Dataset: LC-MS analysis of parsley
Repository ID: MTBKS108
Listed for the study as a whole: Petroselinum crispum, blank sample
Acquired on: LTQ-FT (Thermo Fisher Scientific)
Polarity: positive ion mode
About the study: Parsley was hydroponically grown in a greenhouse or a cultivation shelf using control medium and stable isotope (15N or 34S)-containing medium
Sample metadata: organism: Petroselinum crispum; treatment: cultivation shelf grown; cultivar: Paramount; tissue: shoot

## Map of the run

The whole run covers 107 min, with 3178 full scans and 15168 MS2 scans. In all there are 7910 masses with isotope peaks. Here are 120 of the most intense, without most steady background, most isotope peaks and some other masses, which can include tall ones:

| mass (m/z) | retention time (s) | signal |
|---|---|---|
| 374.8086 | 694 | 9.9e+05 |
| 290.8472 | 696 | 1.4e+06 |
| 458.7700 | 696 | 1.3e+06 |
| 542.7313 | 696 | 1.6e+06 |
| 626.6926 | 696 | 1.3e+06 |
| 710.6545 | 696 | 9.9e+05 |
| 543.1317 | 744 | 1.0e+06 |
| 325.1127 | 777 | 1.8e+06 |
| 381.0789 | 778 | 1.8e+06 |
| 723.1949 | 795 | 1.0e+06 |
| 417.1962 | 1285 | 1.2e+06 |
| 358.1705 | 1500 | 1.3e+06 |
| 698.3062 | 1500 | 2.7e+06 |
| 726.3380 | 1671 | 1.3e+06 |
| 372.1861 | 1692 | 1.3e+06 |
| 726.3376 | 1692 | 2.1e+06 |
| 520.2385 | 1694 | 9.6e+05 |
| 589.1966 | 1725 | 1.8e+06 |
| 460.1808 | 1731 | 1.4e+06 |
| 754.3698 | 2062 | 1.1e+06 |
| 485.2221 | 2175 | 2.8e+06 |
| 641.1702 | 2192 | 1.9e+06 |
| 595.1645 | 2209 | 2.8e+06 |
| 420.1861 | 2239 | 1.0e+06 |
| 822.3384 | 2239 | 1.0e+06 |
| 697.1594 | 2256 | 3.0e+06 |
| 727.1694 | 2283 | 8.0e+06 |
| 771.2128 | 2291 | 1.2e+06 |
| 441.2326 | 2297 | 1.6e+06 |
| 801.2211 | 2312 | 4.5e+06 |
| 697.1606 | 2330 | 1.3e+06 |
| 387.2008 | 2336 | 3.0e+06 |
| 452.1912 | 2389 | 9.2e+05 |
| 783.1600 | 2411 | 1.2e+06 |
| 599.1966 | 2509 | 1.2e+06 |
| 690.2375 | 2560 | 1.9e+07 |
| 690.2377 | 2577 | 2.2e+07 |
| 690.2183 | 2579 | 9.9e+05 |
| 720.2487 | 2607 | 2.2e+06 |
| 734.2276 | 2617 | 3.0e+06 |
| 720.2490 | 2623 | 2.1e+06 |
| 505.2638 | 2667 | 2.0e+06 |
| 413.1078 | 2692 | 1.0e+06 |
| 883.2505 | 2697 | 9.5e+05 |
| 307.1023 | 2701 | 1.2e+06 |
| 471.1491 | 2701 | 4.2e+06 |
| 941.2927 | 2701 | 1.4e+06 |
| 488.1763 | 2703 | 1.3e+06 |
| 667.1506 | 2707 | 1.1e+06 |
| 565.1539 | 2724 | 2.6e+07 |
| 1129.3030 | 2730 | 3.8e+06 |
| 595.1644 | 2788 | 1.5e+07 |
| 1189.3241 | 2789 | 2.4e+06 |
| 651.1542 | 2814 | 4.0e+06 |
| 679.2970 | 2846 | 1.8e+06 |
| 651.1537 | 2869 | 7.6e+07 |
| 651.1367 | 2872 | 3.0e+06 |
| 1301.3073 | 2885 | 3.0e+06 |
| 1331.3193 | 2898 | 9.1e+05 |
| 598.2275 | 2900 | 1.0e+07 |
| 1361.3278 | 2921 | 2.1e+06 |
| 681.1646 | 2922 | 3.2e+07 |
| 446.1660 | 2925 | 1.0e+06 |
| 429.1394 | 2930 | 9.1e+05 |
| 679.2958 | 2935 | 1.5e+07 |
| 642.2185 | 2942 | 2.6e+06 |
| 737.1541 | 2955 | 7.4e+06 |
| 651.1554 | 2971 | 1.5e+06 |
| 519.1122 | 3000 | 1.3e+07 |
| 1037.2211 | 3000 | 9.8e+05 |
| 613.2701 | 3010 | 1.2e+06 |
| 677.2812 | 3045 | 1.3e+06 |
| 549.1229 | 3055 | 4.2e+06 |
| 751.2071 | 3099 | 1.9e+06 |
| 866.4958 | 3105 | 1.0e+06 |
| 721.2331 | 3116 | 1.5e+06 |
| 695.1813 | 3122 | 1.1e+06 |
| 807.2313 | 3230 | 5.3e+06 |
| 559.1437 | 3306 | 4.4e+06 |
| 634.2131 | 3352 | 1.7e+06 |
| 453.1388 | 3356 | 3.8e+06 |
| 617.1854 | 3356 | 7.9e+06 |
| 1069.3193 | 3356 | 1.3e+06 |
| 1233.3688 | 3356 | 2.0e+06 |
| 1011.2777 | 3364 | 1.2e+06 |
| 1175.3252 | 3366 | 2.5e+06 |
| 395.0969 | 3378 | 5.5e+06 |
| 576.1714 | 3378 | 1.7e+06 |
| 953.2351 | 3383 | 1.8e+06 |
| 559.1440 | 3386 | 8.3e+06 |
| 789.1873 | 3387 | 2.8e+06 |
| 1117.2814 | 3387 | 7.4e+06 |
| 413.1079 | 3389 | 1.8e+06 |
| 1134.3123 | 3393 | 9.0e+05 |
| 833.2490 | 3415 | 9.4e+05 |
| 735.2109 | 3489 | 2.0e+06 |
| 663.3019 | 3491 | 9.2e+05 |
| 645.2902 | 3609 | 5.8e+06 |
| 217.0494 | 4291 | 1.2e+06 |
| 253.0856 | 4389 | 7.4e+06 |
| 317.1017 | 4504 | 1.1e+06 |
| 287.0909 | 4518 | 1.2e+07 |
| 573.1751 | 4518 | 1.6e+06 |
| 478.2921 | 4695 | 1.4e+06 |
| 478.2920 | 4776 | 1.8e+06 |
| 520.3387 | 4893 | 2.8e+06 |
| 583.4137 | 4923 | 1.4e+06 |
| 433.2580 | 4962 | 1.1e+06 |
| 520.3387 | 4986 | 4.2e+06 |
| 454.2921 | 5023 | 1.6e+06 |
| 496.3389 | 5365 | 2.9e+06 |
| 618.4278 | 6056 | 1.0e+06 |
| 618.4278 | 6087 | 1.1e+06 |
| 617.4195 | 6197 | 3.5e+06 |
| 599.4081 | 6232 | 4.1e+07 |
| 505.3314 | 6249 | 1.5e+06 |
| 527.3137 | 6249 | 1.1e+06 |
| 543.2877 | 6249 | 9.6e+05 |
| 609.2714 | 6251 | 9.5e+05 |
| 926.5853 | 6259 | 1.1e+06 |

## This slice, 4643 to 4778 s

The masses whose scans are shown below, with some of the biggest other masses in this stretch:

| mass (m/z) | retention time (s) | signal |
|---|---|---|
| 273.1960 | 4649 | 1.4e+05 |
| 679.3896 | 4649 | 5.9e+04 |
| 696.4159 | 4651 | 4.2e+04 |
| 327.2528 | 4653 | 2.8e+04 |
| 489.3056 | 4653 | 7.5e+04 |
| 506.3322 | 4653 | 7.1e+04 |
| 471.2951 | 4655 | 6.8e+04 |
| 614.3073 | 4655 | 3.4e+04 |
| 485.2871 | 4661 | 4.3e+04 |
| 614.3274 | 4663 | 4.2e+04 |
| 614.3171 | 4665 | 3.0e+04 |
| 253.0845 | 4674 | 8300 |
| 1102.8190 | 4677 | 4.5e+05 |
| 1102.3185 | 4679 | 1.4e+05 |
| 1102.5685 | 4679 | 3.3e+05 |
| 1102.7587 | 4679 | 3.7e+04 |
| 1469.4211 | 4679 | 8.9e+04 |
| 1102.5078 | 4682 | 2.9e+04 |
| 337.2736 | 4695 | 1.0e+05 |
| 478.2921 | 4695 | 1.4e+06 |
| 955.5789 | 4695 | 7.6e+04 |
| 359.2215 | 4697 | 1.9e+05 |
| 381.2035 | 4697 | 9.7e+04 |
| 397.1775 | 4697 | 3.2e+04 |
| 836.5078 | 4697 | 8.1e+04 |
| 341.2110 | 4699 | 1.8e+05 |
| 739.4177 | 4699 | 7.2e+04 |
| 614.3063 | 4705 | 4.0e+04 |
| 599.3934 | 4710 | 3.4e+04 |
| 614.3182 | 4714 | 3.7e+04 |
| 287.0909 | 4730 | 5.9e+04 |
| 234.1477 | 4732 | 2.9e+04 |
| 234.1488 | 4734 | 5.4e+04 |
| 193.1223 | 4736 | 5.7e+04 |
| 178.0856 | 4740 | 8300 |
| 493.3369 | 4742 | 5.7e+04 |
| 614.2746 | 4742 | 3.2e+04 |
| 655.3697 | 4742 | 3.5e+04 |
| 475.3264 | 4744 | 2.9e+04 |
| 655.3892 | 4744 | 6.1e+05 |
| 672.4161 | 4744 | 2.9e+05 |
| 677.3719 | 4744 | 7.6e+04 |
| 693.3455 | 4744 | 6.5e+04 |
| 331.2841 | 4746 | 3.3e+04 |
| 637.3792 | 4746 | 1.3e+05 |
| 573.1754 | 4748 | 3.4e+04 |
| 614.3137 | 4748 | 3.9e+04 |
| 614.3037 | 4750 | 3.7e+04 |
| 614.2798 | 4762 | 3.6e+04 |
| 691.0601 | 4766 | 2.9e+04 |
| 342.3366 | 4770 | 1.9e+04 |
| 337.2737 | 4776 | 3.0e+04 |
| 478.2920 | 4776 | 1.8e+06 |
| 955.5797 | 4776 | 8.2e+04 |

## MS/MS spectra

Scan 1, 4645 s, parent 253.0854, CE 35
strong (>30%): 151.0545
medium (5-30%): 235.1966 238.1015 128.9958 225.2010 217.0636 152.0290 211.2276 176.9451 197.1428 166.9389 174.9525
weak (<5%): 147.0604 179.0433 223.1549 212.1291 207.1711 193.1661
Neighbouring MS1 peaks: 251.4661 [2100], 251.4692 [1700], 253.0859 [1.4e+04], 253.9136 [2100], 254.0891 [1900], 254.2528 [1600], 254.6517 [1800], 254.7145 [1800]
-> Candidate ion formulas, none certain: C16H13O3+, score 0.08. Losses from the precursor: 2 H2O to 217.0636.

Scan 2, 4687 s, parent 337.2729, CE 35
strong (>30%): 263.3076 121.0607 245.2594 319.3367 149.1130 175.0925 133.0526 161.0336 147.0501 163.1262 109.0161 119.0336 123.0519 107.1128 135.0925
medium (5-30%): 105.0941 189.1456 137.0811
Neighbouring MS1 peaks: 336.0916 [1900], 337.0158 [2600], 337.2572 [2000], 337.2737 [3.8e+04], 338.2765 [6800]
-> Tentative composition C21H37O3+. A better scan would help confirm this. Much of the strong signal is not assigned to this ion.

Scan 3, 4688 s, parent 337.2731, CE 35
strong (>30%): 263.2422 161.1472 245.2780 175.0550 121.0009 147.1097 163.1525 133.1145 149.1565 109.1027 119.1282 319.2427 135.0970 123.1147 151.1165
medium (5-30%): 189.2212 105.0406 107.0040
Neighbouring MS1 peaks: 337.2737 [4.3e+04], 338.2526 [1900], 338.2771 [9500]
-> Tentative composition C21H37O3+. Much of the strong signal is not assigned to this ion.

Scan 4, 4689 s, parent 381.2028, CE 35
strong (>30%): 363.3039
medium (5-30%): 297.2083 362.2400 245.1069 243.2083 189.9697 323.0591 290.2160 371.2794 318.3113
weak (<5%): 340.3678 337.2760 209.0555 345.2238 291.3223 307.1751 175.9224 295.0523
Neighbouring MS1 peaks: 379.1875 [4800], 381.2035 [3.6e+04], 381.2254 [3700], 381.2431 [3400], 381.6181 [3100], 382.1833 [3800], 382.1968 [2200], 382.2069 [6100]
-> Tentative composition C22H30NaO4+. Another ion of the same compound would help confirm this. Much of the strong signal is not assigned to this ion.

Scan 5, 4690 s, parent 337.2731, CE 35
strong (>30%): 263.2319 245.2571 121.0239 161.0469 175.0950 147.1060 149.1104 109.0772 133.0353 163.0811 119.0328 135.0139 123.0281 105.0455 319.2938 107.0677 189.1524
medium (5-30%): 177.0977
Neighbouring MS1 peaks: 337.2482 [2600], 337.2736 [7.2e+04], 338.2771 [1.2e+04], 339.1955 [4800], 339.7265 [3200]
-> Tentative composition C21H37O3+. A better scan would help confirm this. Much of the strong signal is not assigned to this ion.

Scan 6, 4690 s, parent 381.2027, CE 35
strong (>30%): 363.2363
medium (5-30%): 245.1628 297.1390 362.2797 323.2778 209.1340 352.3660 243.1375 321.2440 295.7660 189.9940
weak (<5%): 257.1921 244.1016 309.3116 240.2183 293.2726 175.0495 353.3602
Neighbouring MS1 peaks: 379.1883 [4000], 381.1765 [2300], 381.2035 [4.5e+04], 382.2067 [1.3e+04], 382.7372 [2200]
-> Tentative composition C22H30NaO4+. Another ion of the same compound would help confirm this. Much of the strong signal is not assigned to this ion.

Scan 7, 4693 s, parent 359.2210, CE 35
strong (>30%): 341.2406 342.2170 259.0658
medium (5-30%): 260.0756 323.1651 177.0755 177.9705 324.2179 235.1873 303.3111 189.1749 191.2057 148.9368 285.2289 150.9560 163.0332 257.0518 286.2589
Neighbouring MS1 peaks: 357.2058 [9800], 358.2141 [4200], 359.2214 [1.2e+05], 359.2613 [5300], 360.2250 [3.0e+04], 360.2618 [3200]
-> Elutes with scan 4, and together they fit one molecule, C22H30O4, as [M+Na]+ there and [M+H]+ here. The ion is then C22H31O4+.

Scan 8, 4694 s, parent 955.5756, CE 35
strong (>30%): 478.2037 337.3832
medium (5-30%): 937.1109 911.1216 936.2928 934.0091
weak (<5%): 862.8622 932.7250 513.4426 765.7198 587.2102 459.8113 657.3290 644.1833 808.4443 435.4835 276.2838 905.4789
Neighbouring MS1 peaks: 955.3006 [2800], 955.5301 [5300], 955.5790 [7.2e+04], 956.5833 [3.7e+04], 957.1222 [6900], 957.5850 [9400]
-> Tentative composition C52H84NaO14+. Estimated probability 0.52.
Peaks: 337.3832 C24H49+

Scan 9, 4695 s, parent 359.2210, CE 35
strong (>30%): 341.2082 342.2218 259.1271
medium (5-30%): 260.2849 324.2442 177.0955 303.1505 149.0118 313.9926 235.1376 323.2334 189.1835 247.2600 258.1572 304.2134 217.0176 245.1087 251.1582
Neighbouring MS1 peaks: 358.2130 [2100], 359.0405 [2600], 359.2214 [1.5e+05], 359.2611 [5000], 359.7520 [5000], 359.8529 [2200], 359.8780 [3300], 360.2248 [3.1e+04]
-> Elutes with scan 4, and the two masses fit one molecule, C22H30O4, as [M+Na]+ there and [M+H]+ here. So this ion is probably C22H31O4+.

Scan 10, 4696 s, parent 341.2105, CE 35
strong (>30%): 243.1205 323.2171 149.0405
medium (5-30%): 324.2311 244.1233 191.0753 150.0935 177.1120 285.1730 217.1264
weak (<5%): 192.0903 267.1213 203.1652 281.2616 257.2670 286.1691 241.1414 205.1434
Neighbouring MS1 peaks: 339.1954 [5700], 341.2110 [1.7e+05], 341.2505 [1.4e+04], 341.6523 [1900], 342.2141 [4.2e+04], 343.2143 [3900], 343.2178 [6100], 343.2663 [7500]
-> Tentative composition C22H29O3+. Another ion of the same compound would help confirm this. Much of the strong signal is not assigned to this ion.

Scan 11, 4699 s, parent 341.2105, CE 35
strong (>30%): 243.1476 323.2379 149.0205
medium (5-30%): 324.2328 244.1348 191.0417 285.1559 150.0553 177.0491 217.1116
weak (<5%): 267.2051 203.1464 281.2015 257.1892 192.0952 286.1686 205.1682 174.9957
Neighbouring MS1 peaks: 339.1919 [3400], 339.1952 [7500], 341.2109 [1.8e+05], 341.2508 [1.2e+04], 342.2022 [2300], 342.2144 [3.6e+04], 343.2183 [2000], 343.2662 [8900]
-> Tentative composition C22H29O3+. Another ion of the same compound would help confirm this. Much of the strong signal is not assigned to this ion.

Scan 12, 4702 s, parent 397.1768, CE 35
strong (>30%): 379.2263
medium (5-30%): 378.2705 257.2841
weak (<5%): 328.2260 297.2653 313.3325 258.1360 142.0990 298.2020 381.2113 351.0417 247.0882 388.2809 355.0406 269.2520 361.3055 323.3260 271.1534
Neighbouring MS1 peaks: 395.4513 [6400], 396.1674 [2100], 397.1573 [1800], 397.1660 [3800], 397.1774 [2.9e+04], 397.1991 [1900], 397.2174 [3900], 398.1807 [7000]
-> This mass peaks at the same time as that of scan 4, and the two masses fit one molecule, C22H30O4, as [M+Na]+ there and [M+K]+ here. The ion is then C22H30KO4+.

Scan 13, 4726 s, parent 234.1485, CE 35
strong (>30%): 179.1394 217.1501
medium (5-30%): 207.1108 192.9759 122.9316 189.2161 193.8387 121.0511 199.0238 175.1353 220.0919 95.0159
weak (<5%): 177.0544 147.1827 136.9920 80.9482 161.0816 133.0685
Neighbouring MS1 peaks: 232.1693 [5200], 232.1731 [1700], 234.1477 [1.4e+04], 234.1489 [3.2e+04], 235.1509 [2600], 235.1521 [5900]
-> Tentative composition C14H20NO2+. Much of the strong signal is not assigned to this ion.

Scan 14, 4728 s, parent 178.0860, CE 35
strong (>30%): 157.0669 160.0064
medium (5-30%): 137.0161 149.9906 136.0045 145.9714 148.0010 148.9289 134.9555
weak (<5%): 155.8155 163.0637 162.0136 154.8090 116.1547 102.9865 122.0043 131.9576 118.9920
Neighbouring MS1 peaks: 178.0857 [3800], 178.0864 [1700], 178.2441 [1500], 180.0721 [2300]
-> Tentative composition C10H12NO2+. Much of the strong signal is not assigned to this ion.

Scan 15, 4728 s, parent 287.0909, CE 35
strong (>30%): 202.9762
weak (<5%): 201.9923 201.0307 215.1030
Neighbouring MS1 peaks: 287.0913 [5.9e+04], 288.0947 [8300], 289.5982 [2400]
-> Tentative composition C16H15O5+. A better scan would help confirm this. Much of the strong signal is not assigned to this ion.

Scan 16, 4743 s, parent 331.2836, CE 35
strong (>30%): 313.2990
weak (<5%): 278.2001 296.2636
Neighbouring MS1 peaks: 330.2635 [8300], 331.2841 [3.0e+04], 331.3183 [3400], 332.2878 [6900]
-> Tentative composition C19H39O4+. A better scan would help confirm this. Much of the strong signal is not assigned to this ion.

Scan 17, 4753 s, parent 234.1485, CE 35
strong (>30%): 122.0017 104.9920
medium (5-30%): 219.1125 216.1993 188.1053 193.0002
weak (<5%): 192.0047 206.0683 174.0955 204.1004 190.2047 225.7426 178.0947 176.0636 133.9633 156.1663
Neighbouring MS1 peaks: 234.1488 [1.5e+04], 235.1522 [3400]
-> Tentative composition C14H20NO2+. A better scan would help confirm this. Much of the strong signal is not assigned to this ion.

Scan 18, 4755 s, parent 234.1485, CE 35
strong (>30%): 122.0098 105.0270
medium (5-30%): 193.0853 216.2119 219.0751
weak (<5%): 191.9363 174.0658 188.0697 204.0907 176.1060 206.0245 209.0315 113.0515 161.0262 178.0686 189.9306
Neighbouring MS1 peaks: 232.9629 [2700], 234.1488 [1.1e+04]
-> Tentative composition C14H20NO2+. A better scan would help confirm this. Much of the strong signal is not assigned to this ion.

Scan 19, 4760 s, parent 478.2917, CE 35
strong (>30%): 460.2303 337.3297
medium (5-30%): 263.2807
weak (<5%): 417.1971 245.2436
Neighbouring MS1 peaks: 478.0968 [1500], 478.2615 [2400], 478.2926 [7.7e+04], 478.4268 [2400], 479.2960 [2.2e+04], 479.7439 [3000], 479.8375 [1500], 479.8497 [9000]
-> Tentative composition C23H45NO7P+. A better scan would help confirm this. Much of the strong signal is not assigned to this ion.

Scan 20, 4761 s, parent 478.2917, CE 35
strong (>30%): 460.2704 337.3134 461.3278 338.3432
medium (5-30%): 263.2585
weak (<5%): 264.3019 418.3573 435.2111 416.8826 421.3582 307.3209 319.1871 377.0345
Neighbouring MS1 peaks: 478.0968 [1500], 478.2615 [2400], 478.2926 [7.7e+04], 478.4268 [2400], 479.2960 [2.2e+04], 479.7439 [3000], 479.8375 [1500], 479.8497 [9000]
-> Tentative composition C23H45NO7P+. A better scan would help confirm this. Much of the strong signal is not assigned to this ion.

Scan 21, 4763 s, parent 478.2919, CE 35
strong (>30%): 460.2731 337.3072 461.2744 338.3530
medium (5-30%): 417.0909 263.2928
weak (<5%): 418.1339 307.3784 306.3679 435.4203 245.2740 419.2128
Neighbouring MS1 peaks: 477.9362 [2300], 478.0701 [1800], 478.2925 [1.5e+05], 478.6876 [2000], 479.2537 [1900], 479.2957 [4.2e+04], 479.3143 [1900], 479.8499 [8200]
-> Tentative composition C23H45NO7P+. A better scan would help confirm this. Much of the strong signal is not assigned to this ion.

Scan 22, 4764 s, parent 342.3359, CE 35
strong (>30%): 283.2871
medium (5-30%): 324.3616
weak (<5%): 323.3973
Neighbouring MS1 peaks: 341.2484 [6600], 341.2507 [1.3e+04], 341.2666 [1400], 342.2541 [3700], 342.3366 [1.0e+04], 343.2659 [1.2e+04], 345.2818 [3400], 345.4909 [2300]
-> Composition C21H44NO2+; not identified further. Estimated probability 0.94.

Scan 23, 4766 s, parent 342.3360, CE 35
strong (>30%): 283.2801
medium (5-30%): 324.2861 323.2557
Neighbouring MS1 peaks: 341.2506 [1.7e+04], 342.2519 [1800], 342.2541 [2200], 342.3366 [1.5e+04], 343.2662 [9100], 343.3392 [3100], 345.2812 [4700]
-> Tentative composition C21H44NO2+. Much of the strong signal is not assigned to this ion.

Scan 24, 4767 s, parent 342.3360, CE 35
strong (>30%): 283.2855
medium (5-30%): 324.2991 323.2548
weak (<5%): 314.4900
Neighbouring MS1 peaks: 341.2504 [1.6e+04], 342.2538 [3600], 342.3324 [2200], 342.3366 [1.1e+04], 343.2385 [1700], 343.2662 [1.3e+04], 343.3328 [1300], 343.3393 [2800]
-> Composition C21H44NO2+; not identified further. A better scan would help confirm this.

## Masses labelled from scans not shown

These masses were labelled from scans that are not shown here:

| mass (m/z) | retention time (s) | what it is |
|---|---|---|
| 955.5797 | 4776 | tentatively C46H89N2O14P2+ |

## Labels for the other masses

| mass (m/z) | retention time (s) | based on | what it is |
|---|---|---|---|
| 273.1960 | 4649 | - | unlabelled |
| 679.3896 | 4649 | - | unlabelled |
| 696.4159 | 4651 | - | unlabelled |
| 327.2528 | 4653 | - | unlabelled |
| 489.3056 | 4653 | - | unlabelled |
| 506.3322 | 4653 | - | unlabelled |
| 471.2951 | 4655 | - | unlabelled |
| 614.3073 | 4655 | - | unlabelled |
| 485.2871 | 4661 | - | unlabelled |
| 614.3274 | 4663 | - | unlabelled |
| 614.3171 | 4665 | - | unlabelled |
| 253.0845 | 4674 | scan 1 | unlabelled |
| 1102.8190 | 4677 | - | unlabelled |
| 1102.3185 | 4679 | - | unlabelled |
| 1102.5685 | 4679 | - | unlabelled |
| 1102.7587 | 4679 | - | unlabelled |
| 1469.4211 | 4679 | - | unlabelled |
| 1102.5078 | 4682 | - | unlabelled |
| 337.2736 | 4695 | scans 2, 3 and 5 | tentatively C21H37O3+ (the spectrum may be mixed) |
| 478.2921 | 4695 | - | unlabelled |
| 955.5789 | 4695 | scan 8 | tentatively C52H84NaO14+ |
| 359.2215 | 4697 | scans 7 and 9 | tentatively C22H31O4+ (the spectrum may be mixed), which with 381.2035, 397.1775 and 739.4177 fits [M+H]+ of C22H30O4 |
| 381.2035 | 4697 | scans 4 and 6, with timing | probably [M+Na]+ of the molecule that gives 359.2215 (tentatively C22H30O4) |
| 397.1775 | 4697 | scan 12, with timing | probably [M+K]+ of the molecule that gives 359.2215 (tentatively C22H30O4) |
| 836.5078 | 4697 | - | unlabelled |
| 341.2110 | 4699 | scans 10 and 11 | tentatively C22H29O3+ (the spectrum may be mixed) |
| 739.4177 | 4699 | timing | probably [2M+Na]+ of the molecule that gives 359.2215 (tentatively C22H30O4) |
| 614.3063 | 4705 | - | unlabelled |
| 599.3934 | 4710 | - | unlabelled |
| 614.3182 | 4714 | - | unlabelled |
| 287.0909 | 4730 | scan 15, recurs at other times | tentatively C16H15O5+ (the spectrum may be mixed) (perhaps background, or a peak's tail) |
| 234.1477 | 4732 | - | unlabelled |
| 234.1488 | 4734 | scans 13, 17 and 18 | tentatively C14H20NO2+ (the spectrum may be mixed) |
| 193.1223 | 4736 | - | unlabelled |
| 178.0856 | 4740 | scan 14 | tentatively C10H12NO2+ (the spectrum may be mixed) |
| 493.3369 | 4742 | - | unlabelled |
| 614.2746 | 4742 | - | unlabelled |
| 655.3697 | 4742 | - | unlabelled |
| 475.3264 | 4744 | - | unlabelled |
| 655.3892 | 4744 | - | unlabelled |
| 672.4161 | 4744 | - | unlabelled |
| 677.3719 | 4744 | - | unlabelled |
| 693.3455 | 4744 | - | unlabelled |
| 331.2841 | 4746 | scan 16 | tentatively C19H39O4+ (the spectrum may be mixed) |
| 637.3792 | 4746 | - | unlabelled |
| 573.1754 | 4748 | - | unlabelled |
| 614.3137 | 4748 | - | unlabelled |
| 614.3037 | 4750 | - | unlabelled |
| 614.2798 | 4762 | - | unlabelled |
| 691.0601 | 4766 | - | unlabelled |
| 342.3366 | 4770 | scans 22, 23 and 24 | C21H44NO2+ |
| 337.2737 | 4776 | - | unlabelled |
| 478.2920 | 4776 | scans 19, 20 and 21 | tentatively C23H45NO7P+ (the spectrum may be mixed) |

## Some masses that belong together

- At 4697 s, 4 masses probably come from one molecule, C22H30O4: 359.2215 [M+H]+, 381.2035 [M+Na]+, 397.1775 [M+K]+ and 739.4177 [2M+Na]+.